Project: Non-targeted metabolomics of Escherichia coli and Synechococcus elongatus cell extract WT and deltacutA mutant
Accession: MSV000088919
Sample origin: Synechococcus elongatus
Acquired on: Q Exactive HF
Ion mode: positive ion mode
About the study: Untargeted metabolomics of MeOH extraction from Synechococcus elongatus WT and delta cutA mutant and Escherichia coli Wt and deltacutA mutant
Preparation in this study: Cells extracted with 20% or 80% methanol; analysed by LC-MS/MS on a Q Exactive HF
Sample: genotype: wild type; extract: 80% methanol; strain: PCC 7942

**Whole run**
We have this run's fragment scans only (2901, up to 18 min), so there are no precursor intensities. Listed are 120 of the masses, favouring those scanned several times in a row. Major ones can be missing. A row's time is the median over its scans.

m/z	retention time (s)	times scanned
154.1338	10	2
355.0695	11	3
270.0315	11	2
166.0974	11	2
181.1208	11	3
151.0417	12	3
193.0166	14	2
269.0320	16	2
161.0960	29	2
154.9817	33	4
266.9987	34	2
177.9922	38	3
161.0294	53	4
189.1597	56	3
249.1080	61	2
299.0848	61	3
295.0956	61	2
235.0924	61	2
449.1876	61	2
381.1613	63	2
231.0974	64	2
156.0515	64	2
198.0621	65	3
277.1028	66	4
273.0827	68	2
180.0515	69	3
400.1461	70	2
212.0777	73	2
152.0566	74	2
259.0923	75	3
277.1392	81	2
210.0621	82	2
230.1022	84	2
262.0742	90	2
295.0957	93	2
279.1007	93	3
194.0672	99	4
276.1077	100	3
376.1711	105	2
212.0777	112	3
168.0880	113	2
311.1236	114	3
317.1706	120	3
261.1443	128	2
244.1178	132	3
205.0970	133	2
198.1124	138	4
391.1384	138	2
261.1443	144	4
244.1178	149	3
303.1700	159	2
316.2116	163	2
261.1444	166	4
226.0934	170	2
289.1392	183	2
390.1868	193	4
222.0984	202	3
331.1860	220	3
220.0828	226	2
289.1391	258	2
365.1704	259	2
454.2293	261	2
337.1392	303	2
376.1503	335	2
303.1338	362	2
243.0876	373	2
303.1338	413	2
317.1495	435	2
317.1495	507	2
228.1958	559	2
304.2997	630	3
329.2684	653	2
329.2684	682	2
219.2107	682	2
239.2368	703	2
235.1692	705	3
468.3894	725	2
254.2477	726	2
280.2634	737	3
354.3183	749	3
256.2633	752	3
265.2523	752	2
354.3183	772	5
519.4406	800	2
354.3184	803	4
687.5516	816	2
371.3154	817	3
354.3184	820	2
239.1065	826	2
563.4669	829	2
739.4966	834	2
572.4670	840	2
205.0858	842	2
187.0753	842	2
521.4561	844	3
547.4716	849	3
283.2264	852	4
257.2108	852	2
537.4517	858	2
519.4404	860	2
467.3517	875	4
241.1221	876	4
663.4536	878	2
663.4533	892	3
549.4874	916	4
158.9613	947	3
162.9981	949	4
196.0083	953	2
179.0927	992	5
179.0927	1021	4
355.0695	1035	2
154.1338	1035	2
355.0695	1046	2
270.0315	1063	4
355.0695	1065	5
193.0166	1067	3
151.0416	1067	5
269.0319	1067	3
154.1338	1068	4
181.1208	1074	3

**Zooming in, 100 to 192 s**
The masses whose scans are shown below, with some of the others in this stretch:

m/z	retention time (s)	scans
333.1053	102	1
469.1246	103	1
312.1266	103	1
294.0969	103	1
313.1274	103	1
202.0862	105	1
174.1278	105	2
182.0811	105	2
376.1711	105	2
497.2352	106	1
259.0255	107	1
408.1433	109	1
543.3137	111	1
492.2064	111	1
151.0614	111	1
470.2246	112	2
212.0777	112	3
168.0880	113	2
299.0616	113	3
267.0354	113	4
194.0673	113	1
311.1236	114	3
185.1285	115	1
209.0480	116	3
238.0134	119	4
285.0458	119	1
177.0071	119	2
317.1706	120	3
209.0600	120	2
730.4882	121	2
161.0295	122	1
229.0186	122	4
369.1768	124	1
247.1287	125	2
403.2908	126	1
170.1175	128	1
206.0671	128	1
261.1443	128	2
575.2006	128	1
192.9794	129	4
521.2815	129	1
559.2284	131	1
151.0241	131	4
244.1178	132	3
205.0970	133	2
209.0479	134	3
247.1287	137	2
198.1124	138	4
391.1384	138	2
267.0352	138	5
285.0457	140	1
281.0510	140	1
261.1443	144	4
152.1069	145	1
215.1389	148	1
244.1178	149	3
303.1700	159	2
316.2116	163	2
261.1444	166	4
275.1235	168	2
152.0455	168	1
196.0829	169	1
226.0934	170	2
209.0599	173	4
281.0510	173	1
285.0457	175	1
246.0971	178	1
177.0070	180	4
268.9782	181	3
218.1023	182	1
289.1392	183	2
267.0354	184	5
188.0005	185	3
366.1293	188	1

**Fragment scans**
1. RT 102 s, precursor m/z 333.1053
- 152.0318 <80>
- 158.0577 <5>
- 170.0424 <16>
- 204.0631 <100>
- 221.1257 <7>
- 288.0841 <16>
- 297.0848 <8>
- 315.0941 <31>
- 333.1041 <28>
Fragment formulas: 288.0841 C13H15NNaO5+, 204.0631 C9H11NNaO3+, 170.0424 C5H9NNaO4+, 152.0318 C5H7NNaO3+. [M+Na]+ of C14H18N2O6; a weak lead is Glutamyltyrosine, NC(CCC(=O)NC(Cc1ccc(O)cc1)C(=O)O)C(=O)O or something close to it. Class: Carboxylic acids and derivatives.
Chance of each structure for C14H18N2O6 [M+Na]+: Glutamyltyrosine, NC(CCC(=O)NC(Cc1ccc(O)cc1)C(=O)O)C(=O)O (13%); NC(CCC(=O)OC(=O)C(N)Cc1ccc(O)cc1)C(=O)O (6%); something else (81%)

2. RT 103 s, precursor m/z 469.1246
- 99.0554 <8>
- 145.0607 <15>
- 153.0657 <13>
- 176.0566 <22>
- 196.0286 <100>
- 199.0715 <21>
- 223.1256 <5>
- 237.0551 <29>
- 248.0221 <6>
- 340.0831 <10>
C16H21N8O7S+; most likely C16H20N8O7S as [M+H]+. No structure assigned. Class: Carboxylic acids and derivatives.
Chance of each structure for C16H20N8O7S [M+H]+: NC(CCC(=O)NC(CSc1nc2nccnc2c(=O)n1N)C(=O)NCC(=O)O)C(=O)O (in silico) (15%); Nc1nc2nc(SCC(NC(=O)CCC(N)C(=O)O)C(=O)NCC(=O)O)cnc2c(=O)[nH]1 (in silico) (4%); Nc1nc2ncc(SCC(NC(=O)CCC(N)C(=O)O)C(=O)NCC(=O)O)nc2c(=O)[nH]1 (in silico) (3%); something else (78%)

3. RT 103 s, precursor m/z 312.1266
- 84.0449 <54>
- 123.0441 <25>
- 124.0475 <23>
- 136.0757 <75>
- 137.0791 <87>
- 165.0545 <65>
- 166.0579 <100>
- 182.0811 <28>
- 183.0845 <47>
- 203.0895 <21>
Likely Glutamyltyrosine, NC(CCC(=O)NC(Cc1ccc(O)cc1)C(=O)O)C(=O)O (C14H18N2O6, [M+H]+). The selected precursor is its M+1 isotope peak.

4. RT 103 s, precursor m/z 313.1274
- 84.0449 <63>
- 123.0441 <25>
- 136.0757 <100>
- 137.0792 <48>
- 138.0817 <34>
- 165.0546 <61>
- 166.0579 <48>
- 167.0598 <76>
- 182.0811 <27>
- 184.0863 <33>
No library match. No formula scored well. Losses from the precursor: C5H7NO3 to 184.0863. Fragments with one fitting formula: 136.0757 C8H10NO+, 123.0441 C7H7O2+, 84.0449 C4H6NO+.

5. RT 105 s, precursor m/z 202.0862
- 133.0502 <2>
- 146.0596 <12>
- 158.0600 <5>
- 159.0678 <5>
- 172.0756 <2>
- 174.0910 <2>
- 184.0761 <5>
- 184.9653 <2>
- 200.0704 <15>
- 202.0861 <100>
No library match. No formula scored well. Losses from the precursor: H2O to 184.0761, CO to 174.0910, CH2O to 172.0756. Fragments with one fitting formula: 172.0756 C11H10NO+, 158.0600 C10H8NO+, 133.0502 C5H9O4+.

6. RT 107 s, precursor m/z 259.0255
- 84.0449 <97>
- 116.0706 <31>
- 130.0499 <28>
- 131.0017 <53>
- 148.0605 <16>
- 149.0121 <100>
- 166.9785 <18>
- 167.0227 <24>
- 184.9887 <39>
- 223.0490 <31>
Reads as metal adduct ion.

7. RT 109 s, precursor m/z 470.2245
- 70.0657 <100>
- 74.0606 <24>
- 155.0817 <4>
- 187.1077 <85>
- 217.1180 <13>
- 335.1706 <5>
Peaks explained: 187.1077 C8H15N2O3+, 70.0657 C4H8N+. C20H32N5O8+; most likely C20H31N5O8 as [M+H]+. No structure assigned. Class: Polypeptides.
Chance of each structure for C20H31N5O8 [M+H]+: CC(NC(=O)C1CCCN1C(=O)C(NC(=O)C(C)NC(=O)C1CCC(=O)N1)C(C)O)C(=O)O (in silico) (16%); something else (84%)

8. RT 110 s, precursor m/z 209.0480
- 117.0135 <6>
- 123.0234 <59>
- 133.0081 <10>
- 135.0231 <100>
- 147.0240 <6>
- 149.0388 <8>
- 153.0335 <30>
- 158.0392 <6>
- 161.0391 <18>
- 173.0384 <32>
Probably not a sample metabolite as such: calcium adduct ion, CaC9H13O3+.

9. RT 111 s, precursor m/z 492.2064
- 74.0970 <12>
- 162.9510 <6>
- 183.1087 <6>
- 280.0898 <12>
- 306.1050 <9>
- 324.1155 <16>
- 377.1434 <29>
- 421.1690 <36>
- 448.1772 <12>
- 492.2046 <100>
Comes out with scan 7, and together they fit one molecule, C20H31N5O8, as [M+H]+ there and [M+Na]+ here. That would make the ion C20H31N5NaO8+.

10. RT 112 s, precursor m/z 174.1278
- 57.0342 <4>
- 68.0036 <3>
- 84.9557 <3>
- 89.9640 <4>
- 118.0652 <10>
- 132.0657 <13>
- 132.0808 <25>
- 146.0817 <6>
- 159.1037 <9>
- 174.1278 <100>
C12H16N+; most likely C12H15N as [M+H]+. No structure assigned. A better scan would help confirm this.

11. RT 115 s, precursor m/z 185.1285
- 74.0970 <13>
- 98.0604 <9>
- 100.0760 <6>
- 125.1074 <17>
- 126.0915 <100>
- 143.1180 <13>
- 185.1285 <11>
Fragments: 143.1180 C7H15N2O+, 126.0915 C7H12NO+, 125.1074 C7H13N2+, 100.0760 C5H10NO+, 98.0604 C5H8NO+, 74.0970 C4H12N+. Likely N-[3-(2-oxopyrrolidin-1-yl)propyl]acetamide, CC(=O)NCCCN1CCCC1=O (C9H16N2O2, [M+H]+). Class: Pyrrolidines.
Chance of each structure for C9H16N2O2 [M+H]+: N-[3-(2-oxopyrrolidin-1-yl)propyl]acetamide, CC(=O)NCCCN1CCCC1=O (75%); something else (25%)

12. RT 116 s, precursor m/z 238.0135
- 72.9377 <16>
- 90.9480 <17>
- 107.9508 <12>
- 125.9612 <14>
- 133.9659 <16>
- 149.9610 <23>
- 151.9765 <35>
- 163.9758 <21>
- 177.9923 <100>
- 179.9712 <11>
Reads as inorganic or metal-containing ion.

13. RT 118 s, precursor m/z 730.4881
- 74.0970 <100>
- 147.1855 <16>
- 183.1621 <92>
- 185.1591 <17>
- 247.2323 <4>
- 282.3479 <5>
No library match. Tentative formulas, best first: C42H68NO9+ 0.40. Fragments with one fitting formula: 74.0970 C4H12N+.

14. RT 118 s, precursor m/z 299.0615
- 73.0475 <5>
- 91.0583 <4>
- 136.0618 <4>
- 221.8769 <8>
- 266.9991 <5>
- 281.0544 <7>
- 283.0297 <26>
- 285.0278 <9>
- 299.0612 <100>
Reads as metal adduct ion.

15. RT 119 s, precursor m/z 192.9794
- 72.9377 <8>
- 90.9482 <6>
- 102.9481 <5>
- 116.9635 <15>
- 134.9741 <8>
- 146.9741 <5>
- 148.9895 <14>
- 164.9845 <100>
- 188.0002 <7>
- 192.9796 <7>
Reads as inorganic or metal-containing ion.

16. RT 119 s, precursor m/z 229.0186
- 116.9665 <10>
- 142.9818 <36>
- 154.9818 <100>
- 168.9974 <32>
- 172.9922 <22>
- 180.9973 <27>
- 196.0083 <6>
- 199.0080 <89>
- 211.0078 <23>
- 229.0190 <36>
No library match. No formula scored well. Losses from the precursor: H2O to 211.0078, CH2O to 199.0080, C2H4O2 to 168.9974.

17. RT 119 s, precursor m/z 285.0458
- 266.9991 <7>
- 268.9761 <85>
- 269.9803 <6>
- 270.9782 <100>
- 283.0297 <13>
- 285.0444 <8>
Reads as inorganic or metal-containing ion.

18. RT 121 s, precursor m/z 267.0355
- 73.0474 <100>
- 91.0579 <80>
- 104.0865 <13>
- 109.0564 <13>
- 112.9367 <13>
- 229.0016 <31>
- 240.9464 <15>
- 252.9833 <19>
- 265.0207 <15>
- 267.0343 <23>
Reads as metal adduct ion. A better scan would help confirm this.

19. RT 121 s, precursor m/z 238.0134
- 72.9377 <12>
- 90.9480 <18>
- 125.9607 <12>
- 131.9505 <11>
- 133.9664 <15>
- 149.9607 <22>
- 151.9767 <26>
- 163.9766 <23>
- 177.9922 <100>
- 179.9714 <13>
Reads as inorganic or metal-containing ion.

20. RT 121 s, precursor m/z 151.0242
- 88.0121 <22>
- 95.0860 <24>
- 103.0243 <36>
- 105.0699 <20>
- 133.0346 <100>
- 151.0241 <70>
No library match. No formula scored well.

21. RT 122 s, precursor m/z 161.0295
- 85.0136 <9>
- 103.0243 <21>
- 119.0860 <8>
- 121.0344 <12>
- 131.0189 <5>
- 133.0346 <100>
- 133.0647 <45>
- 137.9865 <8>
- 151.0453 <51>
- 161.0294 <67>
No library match. No formula scored well. Losses from the precursor: CO to 133.0346.

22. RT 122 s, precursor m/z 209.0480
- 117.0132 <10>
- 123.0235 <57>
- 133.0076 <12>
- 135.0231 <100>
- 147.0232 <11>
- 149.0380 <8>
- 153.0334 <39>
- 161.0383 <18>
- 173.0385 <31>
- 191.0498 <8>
Probably not a sample metabolite as such: calcium adduct ion, CaC9H13O3+.

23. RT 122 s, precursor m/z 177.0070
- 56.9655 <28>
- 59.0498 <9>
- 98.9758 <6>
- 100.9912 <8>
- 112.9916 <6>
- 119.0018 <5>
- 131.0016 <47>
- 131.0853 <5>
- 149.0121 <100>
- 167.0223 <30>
Probably not a sample metabolite as such: calcium adduct ion, CaC4H9O5+.

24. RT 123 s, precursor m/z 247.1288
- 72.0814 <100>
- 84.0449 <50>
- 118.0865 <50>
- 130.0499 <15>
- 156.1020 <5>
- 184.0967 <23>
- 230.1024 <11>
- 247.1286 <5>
Fragment formulas: 230.1024 C10H16NO5+, 184.0967 C9H14NO3+, 130.0499 C5H8NO3+, 118.0865 C5H12NO2+, 84.0449 C4H6NO+, 72.0814 C4H10N+. Likely gamma-glutamylvaline, CC(C)C(NC(=O)CCC(N)C(=O)O)C(=O)O (C10H18N2O5, [M+H]+). Class: Carboxylic acids and derivatives.
Chance of each structure for C10H18N2O5 [M+H]+: gamma-glutamylvaline, CC(C)C(NC(=O)CCC(N)C(=O)O)C(=O)O (71%); 2-amino-5-[[(1S)-1-carboxybutyl]amino]-5-oxopentanoic acid, CCCC(NC(=O)CCC(N)C(=O)O)C(=O)O (4%); something else (25%)

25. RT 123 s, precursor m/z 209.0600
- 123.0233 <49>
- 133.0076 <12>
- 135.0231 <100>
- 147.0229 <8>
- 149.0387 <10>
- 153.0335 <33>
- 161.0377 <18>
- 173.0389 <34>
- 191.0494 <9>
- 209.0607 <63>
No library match. Tentative formulas, best first: C14H9O2+ 0.88. Losses from the precursor: 2 H2O to 173.0389, C2H4O2 to 149.0387.

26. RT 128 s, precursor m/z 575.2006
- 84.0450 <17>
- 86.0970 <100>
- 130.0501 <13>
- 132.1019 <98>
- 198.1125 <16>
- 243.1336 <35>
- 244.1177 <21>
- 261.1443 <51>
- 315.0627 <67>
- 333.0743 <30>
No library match. No formula scored well. Fragments with one fitting formula: 132.1019 C6H14NO2+, 130.0501 C5H8NO3+, 86.0970 C5H12N+, 84.0450 C4H6NO+.

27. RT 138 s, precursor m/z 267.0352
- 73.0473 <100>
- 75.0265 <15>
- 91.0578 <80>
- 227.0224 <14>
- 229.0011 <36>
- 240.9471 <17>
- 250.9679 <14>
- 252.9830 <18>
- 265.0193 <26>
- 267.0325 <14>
Reads as siloxane background ion. A better scan would help confirm this.

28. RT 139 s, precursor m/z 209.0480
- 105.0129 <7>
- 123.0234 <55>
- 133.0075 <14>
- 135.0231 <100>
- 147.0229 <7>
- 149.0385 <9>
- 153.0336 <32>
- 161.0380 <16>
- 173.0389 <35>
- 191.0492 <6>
Probably not a sample metabolite as such: calcium adduct ion, CaC9H13O3+.

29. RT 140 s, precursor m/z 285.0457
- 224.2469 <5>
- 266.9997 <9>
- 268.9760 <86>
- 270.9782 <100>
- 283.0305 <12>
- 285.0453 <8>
Reads as inorganic or metal-containing ion.

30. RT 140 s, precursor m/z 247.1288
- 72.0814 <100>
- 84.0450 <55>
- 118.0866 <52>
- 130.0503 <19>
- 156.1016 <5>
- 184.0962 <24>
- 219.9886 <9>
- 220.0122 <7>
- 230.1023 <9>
Likely gamma-glutamylvaline, CC(C)C(NC(=O)CCC(N)C(=O)O)C(=O)O (C10H18N2O5, [M+H]+). Class: Carboxylic acids and derivatives.
Chance of each structure for C10H18N2O5 [M+H]+: gamma-glutamylvaline, CC(C)C(NC(=O)CCC(N)C(=O)O)C(=O)O (70%); 2-amino-5-[[(1S)-1-carboxybutyl]amino]-5-oxopentanoic acid, CCCC(NC(=O)CCC(N)C(=O)O)C(=O)O (4%); something else (26%)

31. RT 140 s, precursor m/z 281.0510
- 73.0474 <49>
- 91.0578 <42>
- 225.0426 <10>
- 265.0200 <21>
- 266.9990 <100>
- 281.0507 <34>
Reads as siloxane background ion.

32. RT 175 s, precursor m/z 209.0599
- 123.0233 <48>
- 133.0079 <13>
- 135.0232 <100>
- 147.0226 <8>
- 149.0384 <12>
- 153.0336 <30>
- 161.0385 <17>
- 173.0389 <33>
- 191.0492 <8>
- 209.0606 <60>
Precursor ion composition C14H9O2+; no structure assigned.

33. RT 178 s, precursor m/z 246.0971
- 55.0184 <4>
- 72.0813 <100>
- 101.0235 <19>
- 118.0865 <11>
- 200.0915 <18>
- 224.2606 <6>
Peaks explained: 200.0915 C9H14NO4+, 101.0235 C4H5O3+, 72.0813 C4H10N+. C10H16NO6+; most likely C10H15NO6 as [M+H]+. No structure assigned. Class: Carboxylic acids and derivatives.
Chance of each structure for C10H15NO6 [M+H]+: CC(C)C(NC(=O)CCC(=O)C(=O)O)C(=O)O (in silico) (7%); 2-formamido-3-oxo-2-propan-2-ylhexanedioic acid, CC(C)C(NC=O)(C(=O)O)C(=O)CCC(=O)O (4%); CC(C)C(NC(=O)C(=O)CCC(=O)O)C(=O)O (in silico) (3%); something else (86%)

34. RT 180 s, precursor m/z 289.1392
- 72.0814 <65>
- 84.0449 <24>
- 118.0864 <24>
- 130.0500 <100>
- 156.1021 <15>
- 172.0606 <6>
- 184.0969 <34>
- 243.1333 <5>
Assigned product ions: 184.0969 C9H14NO3+, 130.0500 C5H8NO3+, 72.0814 C4H10N+. C12H21N2O6+; most likely C12H20N2O6 as [M+H]+. No structure assigned. Class: Carboxylic acids and derivatives.
Chance of each structure for C12H20N2O6 [M+H]+: CC(=O)NC(CCC(=O)NC(C(=O)O)C(C)C)C(=O)O (in silico) (22%); something else (78%)

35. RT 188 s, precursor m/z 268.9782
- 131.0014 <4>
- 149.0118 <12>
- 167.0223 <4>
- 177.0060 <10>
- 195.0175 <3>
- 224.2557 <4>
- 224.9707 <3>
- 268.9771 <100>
Reads as inorganic or metal-containing ion. A better scan would help confirm this.

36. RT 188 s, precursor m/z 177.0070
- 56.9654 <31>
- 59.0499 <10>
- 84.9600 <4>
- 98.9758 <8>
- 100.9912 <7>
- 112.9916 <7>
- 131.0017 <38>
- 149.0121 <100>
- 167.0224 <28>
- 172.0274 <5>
Probably not a sample metabolite as such: calcium adduct ion, CaC4H9O5+.

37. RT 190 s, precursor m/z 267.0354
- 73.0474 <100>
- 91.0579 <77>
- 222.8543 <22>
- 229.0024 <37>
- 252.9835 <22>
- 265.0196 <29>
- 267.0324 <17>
Reads as metal adduct ion. A better scan would help confirm this.

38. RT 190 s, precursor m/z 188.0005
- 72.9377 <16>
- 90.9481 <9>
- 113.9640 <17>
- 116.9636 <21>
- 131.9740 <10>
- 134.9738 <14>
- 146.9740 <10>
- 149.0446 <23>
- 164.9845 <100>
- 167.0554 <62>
Reads as inorganic or metal-containing ion.

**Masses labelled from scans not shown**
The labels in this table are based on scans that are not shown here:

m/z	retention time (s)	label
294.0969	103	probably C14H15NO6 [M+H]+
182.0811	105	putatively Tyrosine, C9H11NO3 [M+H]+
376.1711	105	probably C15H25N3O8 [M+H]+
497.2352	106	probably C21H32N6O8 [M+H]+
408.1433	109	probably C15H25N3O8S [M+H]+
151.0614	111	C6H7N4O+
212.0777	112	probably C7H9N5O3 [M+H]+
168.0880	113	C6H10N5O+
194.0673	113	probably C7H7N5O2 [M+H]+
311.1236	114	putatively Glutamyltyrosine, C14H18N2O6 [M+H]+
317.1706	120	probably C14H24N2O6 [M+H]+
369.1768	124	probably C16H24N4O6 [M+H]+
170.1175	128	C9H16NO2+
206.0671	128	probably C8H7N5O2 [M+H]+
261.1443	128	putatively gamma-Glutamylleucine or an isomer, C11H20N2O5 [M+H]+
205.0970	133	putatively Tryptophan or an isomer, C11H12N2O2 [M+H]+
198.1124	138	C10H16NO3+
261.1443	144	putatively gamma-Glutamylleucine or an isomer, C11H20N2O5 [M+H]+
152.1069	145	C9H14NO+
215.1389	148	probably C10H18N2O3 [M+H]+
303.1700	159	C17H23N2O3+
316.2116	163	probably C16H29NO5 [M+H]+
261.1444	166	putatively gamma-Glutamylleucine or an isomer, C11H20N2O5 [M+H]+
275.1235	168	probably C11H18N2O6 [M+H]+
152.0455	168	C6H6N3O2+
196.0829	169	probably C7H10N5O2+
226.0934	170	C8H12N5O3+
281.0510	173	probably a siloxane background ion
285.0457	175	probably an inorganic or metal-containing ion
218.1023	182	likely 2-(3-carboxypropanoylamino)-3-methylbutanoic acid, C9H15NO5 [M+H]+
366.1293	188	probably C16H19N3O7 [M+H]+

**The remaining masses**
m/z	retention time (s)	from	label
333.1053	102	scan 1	tentatively Glutamyltyrosine or an isomer, C14H18N2O6 [M+Na]+
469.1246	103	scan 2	probably C16H20N8O7S [M+H]+
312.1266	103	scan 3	perhaps an isotope peak of C14H19N2O6+
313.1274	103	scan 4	no label
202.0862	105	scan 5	no label
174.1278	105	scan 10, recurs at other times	probably C12H15N [M+H]+ (perhaps background, or a peak's tail)
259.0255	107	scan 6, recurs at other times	probably a metal adduct ion (perhaps background, or a peak's tail)
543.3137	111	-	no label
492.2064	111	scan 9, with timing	probably [M+Na]+ of the molecule that gives 470.2246 (C20H31N5O8)
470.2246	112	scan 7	probably C20H31N5O8 [M+H]+
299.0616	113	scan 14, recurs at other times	probably a metal adduct ion (perhaps background, or a peak's tail)
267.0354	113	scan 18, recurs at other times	probably a metal adduct ion (perhaps background, or a peak's tail)
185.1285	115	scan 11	likely N-[3-(2-oxopyrrolidin-1-yl)propyl]acetamide, C9H16N2O2 [M+H]+
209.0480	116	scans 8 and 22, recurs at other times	probably a calcium adduct ion (perhaps background, or a peak's tail)
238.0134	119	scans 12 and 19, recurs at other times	probably an inorganic or metal-containing ion (perhaps background, or a peak's tail)
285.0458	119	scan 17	probably an inorganic or metal-containing ion
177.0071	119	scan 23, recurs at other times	probably a calcium adduct ion (perhaps background, or a peak's tail)
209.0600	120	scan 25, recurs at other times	no label (perhaps background, or a peak's tail)
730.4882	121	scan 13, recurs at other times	no label (perhaps background, or a peak's tail)
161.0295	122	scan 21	no label
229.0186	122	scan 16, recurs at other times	no label (perhaps background, or a peak's tail)
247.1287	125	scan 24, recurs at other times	likely gamma-glutamylvaline, C10H18N2O5 [M+H]+ (perhaps background, or a peak's tail)
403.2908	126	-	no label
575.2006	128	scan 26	no label
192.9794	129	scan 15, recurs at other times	probably an inorganic or metal-containing ion (perhaps background, or a peak's tail)
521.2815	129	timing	probably [2M+H]+ of the molecule that gives 261.1443 (putatively gamma-Glutamylleucine or an isomer)
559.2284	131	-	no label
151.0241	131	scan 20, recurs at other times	no label (perhaps background, or a peak's tail)
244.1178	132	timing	probably [M+H-NH3]+ of the molecule that gives 261.1443 (putatively gamma-Glutamylleucine or an isomer)
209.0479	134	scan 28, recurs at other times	probably a calcium adduct ion (perhaps background, or a peak's tail)
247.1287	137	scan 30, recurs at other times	likely gamma-glutamylvaline, C10H18N2O5 [M+H]+ (perhaps background, or a peak's tail)
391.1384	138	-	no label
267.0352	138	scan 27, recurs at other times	probably a siloxane background ion (perhaps background, or a peak's tail)
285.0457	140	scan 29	probably an inorganic or metal-containing ion
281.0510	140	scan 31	probably a siloxane background ion
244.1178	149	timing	probably [M+H-NH3]+ of the molecule that gives 261.1443 (putatively gamma-Glutamylleucine or an isomer)
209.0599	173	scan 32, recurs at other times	C14H9O2+ (perhaps background, or a peak's tail)
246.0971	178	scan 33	probably C10H15NO6 [M+H]+
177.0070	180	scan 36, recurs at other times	probably a calcium adduct ion (perhaps background, or a peak's tail)
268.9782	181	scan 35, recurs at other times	probably an inorganic or metal-containing ion (perhaps background, or a peak's tail)
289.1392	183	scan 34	probably C12H20N2O6 [M+H]+
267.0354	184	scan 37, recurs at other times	probably a metal adduct ion (perhaps background, or a peak's tail)
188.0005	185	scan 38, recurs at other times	probably an inorganic or metal-containing ion (perhaps background, or a peak's tail)

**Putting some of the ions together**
- At 112 s, 2 masses probably come from one molecule, C20H31N5O8: 470.2246 [M+H]+ and 492.2064 [M+Na]+.
- At 128 s, 3 masses probably come from one molecule, putatively gamma-Glutamylleucine or an isomer (C11H20N2O5): 261.1443 [M+H]+, 521.2815 [2M+H]+ and 244.1178 [M+H-NH3]+.
- At 144 s, 2 masses probably come from one molecule, putatively gamma-Glutamylleucine or an isomer (C11H20N2O5): 261.1443 [M+H]+ and 244.1178 [M+H-NH3]+.